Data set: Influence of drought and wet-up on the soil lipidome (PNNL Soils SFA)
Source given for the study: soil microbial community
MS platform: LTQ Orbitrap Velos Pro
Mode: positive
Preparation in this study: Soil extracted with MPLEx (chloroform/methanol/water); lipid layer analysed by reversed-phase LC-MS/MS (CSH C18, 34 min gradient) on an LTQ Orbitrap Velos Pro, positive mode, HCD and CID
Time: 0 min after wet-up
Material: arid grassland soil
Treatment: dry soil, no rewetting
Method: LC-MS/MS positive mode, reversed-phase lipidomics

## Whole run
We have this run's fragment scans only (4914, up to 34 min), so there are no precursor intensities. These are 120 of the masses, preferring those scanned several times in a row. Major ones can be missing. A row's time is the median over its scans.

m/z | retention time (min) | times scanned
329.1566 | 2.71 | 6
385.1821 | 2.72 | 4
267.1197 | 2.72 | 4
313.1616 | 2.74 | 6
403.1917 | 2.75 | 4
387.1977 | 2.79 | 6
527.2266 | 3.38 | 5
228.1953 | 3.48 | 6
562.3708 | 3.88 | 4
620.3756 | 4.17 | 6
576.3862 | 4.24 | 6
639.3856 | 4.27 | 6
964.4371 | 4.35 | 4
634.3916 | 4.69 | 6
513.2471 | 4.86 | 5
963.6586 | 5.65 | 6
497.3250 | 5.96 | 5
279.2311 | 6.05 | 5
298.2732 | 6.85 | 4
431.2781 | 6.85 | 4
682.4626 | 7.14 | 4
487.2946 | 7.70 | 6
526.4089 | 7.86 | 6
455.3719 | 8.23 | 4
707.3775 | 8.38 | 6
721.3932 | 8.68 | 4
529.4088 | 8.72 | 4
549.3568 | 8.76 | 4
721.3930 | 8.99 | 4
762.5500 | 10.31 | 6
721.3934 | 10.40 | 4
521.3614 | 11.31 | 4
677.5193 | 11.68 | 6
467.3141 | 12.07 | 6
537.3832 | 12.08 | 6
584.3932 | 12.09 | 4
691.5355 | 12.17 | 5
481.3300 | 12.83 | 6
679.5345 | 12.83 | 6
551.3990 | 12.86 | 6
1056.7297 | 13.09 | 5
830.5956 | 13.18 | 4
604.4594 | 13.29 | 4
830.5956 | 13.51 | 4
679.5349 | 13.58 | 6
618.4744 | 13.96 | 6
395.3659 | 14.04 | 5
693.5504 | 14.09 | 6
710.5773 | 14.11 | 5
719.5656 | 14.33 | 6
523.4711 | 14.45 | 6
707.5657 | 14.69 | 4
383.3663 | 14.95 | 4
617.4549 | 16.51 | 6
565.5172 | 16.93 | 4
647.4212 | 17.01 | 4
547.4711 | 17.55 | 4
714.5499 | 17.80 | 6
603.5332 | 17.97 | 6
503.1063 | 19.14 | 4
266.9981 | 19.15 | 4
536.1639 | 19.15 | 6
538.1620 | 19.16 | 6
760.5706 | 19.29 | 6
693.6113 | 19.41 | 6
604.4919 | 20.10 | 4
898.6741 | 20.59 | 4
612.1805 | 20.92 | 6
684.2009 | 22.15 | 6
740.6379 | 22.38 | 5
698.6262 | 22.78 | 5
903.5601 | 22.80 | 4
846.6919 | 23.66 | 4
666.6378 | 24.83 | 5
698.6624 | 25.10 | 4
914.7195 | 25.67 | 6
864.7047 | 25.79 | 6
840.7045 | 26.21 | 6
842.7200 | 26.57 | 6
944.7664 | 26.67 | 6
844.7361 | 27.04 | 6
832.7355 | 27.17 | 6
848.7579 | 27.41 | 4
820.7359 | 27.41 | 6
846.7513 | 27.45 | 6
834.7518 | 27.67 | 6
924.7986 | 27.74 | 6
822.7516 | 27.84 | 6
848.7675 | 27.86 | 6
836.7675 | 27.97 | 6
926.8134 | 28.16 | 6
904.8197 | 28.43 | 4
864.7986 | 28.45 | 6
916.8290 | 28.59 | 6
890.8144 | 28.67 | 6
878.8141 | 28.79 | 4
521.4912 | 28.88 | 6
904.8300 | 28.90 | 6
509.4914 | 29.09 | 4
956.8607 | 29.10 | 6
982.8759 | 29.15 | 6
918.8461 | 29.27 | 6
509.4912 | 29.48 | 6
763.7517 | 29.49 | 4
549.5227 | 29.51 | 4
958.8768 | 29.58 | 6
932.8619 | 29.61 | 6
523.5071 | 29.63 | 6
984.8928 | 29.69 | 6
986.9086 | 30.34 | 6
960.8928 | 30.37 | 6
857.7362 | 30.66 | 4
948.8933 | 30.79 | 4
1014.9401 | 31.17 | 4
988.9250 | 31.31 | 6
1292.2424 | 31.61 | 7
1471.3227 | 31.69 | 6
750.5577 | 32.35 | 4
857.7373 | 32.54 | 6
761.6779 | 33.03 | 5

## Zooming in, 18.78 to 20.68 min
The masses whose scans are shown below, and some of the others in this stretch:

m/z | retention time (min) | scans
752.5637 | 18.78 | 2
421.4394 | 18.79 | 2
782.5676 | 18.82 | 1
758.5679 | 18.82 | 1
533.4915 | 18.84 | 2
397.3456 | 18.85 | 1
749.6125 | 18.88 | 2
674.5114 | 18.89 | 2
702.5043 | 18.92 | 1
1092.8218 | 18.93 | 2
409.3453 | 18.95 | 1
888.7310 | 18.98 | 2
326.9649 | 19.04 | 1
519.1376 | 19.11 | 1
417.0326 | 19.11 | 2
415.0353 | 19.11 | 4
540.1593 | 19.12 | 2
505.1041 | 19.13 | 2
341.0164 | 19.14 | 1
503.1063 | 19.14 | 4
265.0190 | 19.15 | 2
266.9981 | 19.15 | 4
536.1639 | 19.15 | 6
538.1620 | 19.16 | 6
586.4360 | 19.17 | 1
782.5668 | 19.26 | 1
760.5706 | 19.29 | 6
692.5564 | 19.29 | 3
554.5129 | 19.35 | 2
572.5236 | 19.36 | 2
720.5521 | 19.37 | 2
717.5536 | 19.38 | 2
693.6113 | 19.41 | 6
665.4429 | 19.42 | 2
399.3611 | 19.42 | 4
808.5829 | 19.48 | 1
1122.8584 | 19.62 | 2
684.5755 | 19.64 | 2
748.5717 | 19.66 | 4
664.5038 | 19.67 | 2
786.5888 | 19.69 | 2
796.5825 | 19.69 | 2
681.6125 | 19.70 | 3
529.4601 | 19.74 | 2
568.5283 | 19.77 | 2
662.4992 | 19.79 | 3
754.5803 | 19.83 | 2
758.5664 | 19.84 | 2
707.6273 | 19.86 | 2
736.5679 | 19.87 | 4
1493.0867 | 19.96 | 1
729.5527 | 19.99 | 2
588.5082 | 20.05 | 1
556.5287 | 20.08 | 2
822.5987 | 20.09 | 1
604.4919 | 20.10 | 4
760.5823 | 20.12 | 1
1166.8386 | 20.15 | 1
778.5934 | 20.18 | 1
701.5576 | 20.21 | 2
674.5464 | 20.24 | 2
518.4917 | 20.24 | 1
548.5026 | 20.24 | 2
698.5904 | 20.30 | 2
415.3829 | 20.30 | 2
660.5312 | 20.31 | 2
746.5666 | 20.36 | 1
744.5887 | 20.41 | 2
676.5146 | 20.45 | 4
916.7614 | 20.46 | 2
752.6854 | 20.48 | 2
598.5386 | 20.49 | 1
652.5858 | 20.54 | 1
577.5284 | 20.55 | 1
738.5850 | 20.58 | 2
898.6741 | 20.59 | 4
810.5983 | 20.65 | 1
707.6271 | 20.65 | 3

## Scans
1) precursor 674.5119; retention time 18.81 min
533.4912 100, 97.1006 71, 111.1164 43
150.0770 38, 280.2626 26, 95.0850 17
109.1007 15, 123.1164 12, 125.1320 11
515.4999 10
Likely formula C37H72NO7P ([M+H]+, ion C37H73NO7P+). Estimated probability 0.80.
Peaks:
95.0850 C7H11+
97.1006 C7H13+
109.1007 C8H13+
111.1164 C8H15+
123.1164 C9H15+
125.1320 C9H17+
280.2626 C18H34NO+
515.4999 C32H67O4+ (loss of C5H6NO3P)
533.4912 C35H65O3+ (loss of C2H8NO4P)

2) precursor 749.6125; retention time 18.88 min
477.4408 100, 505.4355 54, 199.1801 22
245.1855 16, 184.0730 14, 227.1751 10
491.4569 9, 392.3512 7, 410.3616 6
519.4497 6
Ranked ion formulas (unconfirmed): C41H86N2O7P+, score 0.30.

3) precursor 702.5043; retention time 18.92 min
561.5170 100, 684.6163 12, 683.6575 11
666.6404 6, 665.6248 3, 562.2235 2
Tentative composition C38H73NO8P+. A better scan would help confirm this. Estimated probability 0.79.

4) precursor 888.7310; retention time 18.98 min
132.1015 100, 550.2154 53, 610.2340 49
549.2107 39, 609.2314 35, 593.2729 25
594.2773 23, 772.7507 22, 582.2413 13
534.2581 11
Low-mass fragments fit 132.1015 C6H14NO2+.

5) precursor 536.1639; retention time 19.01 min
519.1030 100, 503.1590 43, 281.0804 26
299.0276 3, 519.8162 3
Reads as siloxane background ion. A better scan would help confirm this. Estimated probability 0.93.

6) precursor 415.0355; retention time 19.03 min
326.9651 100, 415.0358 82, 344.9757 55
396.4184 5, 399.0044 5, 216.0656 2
Reads as inorganic or metal-containing ion. Estimated probability 0.80.

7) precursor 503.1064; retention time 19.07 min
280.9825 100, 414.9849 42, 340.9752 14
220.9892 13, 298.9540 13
Reads as siloxane background ion. A better scan would help confirm this. Estimated probability 0.93.

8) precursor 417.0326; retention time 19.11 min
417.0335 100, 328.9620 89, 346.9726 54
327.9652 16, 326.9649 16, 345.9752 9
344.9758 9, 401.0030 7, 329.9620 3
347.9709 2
Reads as inorganic or metal-containing ion. Estimated probability 0.80.

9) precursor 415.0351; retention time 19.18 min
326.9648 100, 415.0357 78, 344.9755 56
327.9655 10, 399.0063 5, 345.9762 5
Reads as inorganic or metal-containing ion. Estimated probability 0.80.

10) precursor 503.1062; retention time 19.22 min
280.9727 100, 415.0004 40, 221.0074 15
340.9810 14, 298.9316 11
Reads as siloxane background ion. A better scan would help confirm this. Estimated probability 0.93.

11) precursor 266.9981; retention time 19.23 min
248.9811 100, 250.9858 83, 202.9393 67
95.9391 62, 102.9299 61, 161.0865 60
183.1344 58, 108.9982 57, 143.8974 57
Reads as inorganic or metal-containing ion. Estimated probability 0.65.

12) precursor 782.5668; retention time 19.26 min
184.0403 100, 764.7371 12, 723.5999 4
Tentative composition C44H81NO8P+.

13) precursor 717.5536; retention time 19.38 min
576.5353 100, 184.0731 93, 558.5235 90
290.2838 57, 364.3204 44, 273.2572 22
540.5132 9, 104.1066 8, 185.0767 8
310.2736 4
Ranked ion formulas (unconfirmed): C39H78N2O7P+, score 0.23. Precursor loses C2H8NO4P to 576.5353. Low-mass fragments fit 104.1066 C5H14NO+.

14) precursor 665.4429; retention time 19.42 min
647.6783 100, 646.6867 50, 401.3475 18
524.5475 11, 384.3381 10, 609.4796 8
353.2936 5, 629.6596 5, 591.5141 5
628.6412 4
Tentative composition C39H58FN4O4+. Some main peaks are unassigned, so the spectrum may be mixed.

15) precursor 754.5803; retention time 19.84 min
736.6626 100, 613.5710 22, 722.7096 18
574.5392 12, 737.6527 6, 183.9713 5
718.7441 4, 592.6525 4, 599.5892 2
Tentative composition C43H80NO9+. Another ion of the same compound would help confirm this. Some main peaks are unassigned, so the spectrum may be mixed.

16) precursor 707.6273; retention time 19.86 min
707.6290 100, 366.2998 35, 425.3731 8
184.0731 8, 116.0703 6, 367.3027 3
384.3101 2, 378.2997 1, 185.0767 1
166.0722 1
Ranked ion formulas (unconfirmed): C43H83N2O5+, score 0.75. If C43H83N2O5+: peaks explained: 425.3731 C25H49N2O3+, 384.3101 C22H42NO4+, 366.2998 C22H40NO3+, 116.0703 C5H10NO2+.

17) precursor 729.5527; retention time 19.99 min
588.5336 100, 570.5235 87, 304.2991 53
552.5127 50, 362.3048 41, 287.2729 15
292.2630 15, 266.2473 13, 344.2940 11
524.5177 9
A weak lead: PE-Cer 38:3;O3, C40H77N2O7P, [M+H]+. Estimated probability 0.59.
Peaks:
266.2473 C17H32NO+
287.2729 C21H35+
292.2630 C19H34NO+
304.2991 C21H38N+
344.2940 C23H38NO+
362.3048 C23H40NO2+
524.5177 C37H66N+
552.5127 C38H66NO+
570.5235 C38H68NO2+
588.5336 C38H70NO3+ (loss of C2H8NO4P)

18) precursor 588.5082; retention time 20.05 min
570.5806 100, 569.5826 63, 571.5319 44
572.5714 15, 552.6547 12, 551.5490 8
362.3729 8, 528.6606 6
Reads as inorganic or metal-containing ion. Estimated probability 0.80.

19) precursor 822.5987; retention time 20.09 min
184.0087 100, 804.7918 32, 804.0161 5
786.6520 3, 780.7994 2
Tentative composition C47H85NO8P+. A better scan would help confirm this.

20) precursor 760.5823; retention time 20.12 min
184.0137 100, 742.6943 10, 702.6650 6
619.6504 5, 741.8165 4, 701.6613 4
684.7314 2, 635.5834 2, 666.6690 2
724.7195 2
Composition C42H83NO8P+; not identified further. A better scan would help confirm this.

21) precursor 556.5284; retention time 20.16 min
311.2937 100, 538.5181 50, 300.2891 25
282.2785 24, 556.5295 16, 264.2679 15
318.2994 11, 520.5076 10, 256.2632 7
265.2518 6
Likely formula C34H69NO4 ([M+H]+, ion C34H70NO4+). Estimated probability 0.75.
Peaks:
256.2632 C16H34NO+
264.2679 C18H34N+
265.2518 C18H33O+
282.2785 C18H36NO+
300.2891 C18H38NO2+
311.2937 C20H39O2+
318.2994 C18H40NO3+
520.5076 C34H66NO2+ (loss of 2 H2O)
538.5181 C34H68NO3+ (loss of H2O)
556.5295 precursor

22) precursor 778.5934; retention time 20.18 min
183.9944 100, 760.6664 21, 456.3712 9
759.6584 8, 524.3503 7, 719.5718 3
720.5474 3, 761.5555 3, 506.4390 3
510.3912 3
A weak lead: PS O-36:0, C42H84NO9P, [M+H]+. Estimated probability 0.58.

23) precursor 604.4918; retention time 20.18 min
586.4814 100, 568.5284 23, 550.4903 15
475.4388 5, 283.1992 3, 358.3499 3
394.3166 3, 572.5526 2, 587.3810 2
Likely formula C37H65NO5 ([M+H]+, ion C37H66NO5+). A better scan would help confirm this. Estimated probability 0.90.
Peaks:
586.4814 C37H64NO4+ (loss of H2O)

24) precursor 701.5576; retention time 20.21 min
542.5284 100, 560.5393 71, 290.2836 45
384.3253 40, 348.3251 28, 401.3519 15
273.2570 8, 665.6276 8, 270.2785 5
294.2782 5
A weak lead: PE-Cer 37:2;O2, C39H77N2O6P, [M+H]+. Estimated probability 0.58.
Peaks:
270.2785 C17H36NO+
273.2570 C20H33+
290.2836 C20H36N+
294.2782 C19H36NO+
348.3251 C23H42NO+
384.3253 C26H42NO+
542.5284 C37H68NO+
560.5393 C37H70NO2+ (loss of C2H8NO4P)

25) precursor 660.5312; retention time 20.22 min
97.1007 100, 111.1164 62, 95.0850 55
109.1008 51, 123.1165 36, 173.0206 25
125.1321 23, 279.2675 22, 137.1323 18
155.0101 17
A weak lead: PE O-32:2, C37H74NO6P, [M+H]+. Estimated probability 0.59.
Peaks:
95.0850 C7H11+
97.1007 C7H13+
109.1008 C8H13+
111.1164 C8H15+
123.1165 C9H15+
125.1321 C9H17+
137.1323 C10H17+
155.0101 C3H8O5P+
173.0206 C3H10O6P+
279.2675 C19H35O+

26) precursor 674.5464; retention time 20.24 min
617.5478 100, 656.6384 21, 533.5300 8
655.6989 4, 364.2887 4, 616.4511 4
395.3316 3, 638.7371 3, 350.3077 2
Reads as inorganic or metal-containing ion. Estimated probability 0.80.

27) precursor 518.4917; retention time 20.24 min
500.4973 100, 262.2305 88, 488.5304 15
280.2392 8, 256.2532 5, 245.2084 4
Tentative composition C34H64NO2+. A better scan would help confirm this. Some main peaks are unassigned, so the spectrum may be mixed.

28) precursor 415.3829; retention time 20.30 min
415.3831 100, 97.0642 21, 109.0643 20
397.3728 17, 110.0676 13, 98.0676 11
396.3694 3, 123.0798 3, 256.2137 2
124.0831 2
Precursor loses H2O to 397.3728.

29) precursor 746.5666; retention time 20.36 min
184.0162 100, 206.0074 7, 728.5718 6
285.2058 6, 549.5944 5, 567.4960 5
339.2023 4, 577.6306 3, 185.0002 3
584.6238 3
Tentative composition C41H81NO8P+. Estimated probability 0.74.
Peaks:
184.0162 C7H7NO3P+
285.2058 C16H29O4+
549.5944 C38H77O+ (loss of C3H4NO7P)
567.4960 C35H67O5+ (loss of C6H14NO3P)

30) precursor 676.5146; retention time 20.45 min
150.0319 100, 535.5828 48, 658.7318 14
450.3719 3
Reads as inorganic or metal-containing ion. A better scan would help confirm this. Estimated probability 0.78.

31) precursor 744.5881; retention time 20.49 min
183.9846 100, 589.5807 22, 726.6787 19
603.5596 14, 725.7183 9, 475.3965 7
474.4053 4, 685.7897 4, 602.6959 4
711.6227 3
Tentative composition C42H83NO7P+. Some main peaks are unassigned, so the spectrum may be mixed.

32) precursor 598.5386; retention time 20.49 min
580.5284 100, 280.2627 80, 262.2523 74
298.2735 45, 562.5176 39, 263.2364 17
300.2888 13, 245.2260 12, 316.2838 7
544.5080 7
A weak lead: Cer 36:1;O4, C36H71NO5, [M+H]+. Estimated probability 0.59.
Peaks:
245.2260 C18H29+
262.2523 C18H32N+
263.2364 C18H31O+
280.2627 C18H34NO+
298.2735 C18H36NO2+
300.2888 C18H38NO2+
316.2838 C18H38NO3+
544.5080 C36H66NO2+ (loss of 3 H2O)
562.5176 C36H68NO3+ (loss of 2 H2O)
580.5284 C36H70NO4+ (loss of H2O)

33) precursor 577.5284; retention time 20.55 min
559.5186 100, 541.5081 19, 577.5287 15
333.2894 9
Tentative composition C36H69N2O3+. Estimated probability 0.56.
Structure candidates for C36H68N2O3 [M+H]+, most likely first:
0.21 2,3-bis(2-hydroxypentadecylamino)phenol, CCCCCCCCCCCCCC(O)CNc1cccc(O)c1NCC(O)CCCCCCCCCCCCC
0.79 something else
Peaks:
333.2894 C21H37N2O+
541.5081 C36H65N2O+ (loss of 2 H2O)
559.5186 C36H67N2O2+ (loss of H2O)
577.5287 precursor

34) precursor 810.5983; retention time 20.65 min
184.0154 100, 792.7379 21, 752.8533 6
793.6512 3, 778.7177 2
Probably PC 38:4, C46H84NO8P, as [M+H]+. Estimated probability 0.80.
Peaks:
184.0154 C7H7NO3P+

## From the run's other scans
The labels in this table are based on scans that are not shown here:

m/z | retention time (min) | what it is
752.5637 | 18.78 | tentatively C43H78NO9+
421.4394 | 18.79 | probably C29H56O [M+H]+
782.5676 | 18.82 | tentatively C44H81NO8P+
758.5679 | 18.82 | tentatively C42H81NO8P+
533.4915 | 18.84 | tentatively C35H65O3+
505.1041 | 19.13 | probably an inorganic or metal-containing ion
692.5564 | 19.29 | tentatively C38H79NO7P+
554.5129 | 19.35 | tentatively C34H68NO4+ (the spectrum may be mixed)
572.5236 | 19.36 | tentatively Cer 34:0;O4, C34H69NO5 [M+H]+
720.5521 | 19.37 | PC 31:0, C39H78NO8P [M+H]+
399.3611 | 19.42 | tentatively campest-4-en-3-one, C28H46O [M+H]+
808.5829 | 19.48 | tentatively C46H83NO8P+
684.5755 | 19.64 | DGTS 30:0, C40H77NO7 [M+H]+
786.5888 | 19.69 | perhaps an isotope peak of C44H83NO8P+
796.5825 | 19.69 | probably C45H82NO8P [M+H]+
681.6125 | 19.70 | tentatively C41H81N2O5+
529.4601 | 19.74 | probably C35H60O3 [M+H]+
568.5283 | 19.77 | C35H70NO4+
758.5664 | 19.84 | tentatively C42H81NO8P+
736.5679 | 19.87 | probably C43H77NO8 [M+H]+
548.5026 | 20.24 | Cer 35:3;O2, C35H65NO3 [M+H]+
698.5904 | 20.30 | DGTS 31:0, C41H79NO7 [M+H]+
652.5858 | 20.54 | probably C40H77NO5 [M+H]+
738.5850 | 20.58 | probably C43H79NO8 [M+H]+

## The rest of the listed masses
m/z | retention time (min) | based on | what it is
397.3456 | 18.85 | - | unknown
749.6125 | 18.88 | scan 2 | unknown
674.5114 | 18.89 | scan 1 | probably C37H72NO7P [M+H]+
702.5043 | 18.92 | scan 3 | tentatively C38H73NO8P+
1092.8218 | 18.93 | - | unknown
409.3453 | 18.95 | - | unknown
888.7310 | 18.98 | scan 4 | unknown
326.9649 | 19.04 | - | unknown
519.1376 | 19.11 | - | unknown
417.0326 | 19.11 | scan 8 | probably an inorganic or metal-containing ion
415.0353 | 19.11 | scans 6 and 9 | probably an inorganic or metal-containing ion
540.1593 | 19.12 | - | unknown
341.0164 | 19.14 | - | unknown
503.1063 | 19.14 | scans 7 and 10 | probably a siloxane background ion
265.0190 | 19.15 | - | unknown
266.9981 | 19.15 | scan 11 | probably an inorganic or metal-containing ion
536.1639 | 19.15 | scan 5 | probably a siloxane background ion
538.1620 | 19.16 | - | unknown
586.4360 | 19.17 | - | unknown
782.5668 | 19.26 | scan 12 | tentatively C44H81NO8P+
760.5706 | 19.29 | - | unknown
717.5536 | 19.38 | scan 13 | unknown
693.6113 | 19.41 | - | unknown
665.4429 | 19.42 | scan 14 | tentatively C39H58FN4O4+ (the spectrum may be mixed)
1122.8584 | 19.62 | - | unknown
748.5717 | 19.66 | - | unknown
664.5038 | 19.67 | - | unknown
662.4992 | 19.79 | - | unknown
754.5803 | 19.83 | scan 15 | tentatively C43H80NO9+ (the spectrum may be mixed)
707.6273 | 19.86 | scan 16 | unknown
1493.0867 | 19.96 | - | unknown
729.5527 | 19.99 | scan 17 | tentatively PE-Cer 38:3;O3, C40H77N2O7P [M+H]+
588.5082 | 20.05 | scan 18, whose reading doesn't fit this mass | unknown
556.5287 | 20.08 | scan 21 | probably C34H69NO4 [M+H]+
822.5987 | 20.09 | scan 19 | tentatively C47H85NO8P+
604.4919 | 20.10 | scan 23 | probably C37H65NO5 [M+H]+
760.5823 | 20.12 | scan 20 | probably C42H83NO8P+
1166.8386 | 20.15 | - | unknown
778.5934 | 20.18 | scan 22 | tentatively PS O-36:0, C42H84NO9P [M+H]+
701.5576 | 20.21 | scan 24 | tentatively PE-Cer 37:2;O2, C39H77N2O6P [M+H]+
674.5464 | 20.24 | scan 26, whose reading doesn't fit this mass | unknown
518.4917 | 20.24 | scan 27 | tentatively C34H64NO2+ (the spectrum may be mixed)
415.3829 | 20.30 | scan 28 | unknown
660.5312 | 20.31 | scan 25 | tentatively PE O-32:2, C37H74NO6P [M+H]+
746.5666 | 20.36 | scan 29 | tentatively C41H81NO8P+
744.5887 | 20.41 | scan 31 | tentatively C42H83NO7P+ (the spectrum may be mixed)
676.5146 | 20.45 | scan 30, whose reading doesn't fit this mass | unknown
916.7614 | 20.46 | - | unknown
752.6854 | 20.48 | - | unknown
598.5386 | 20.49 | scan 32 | tentatively Cer 36:1;O4, C36H71NO5 [M+H]+
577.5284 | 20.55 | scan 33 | tentatively C36H69N2O3+
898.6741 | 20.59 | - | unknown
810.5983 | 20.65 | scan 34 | likely PC 38:4, C46H84NO8P [M+H]+
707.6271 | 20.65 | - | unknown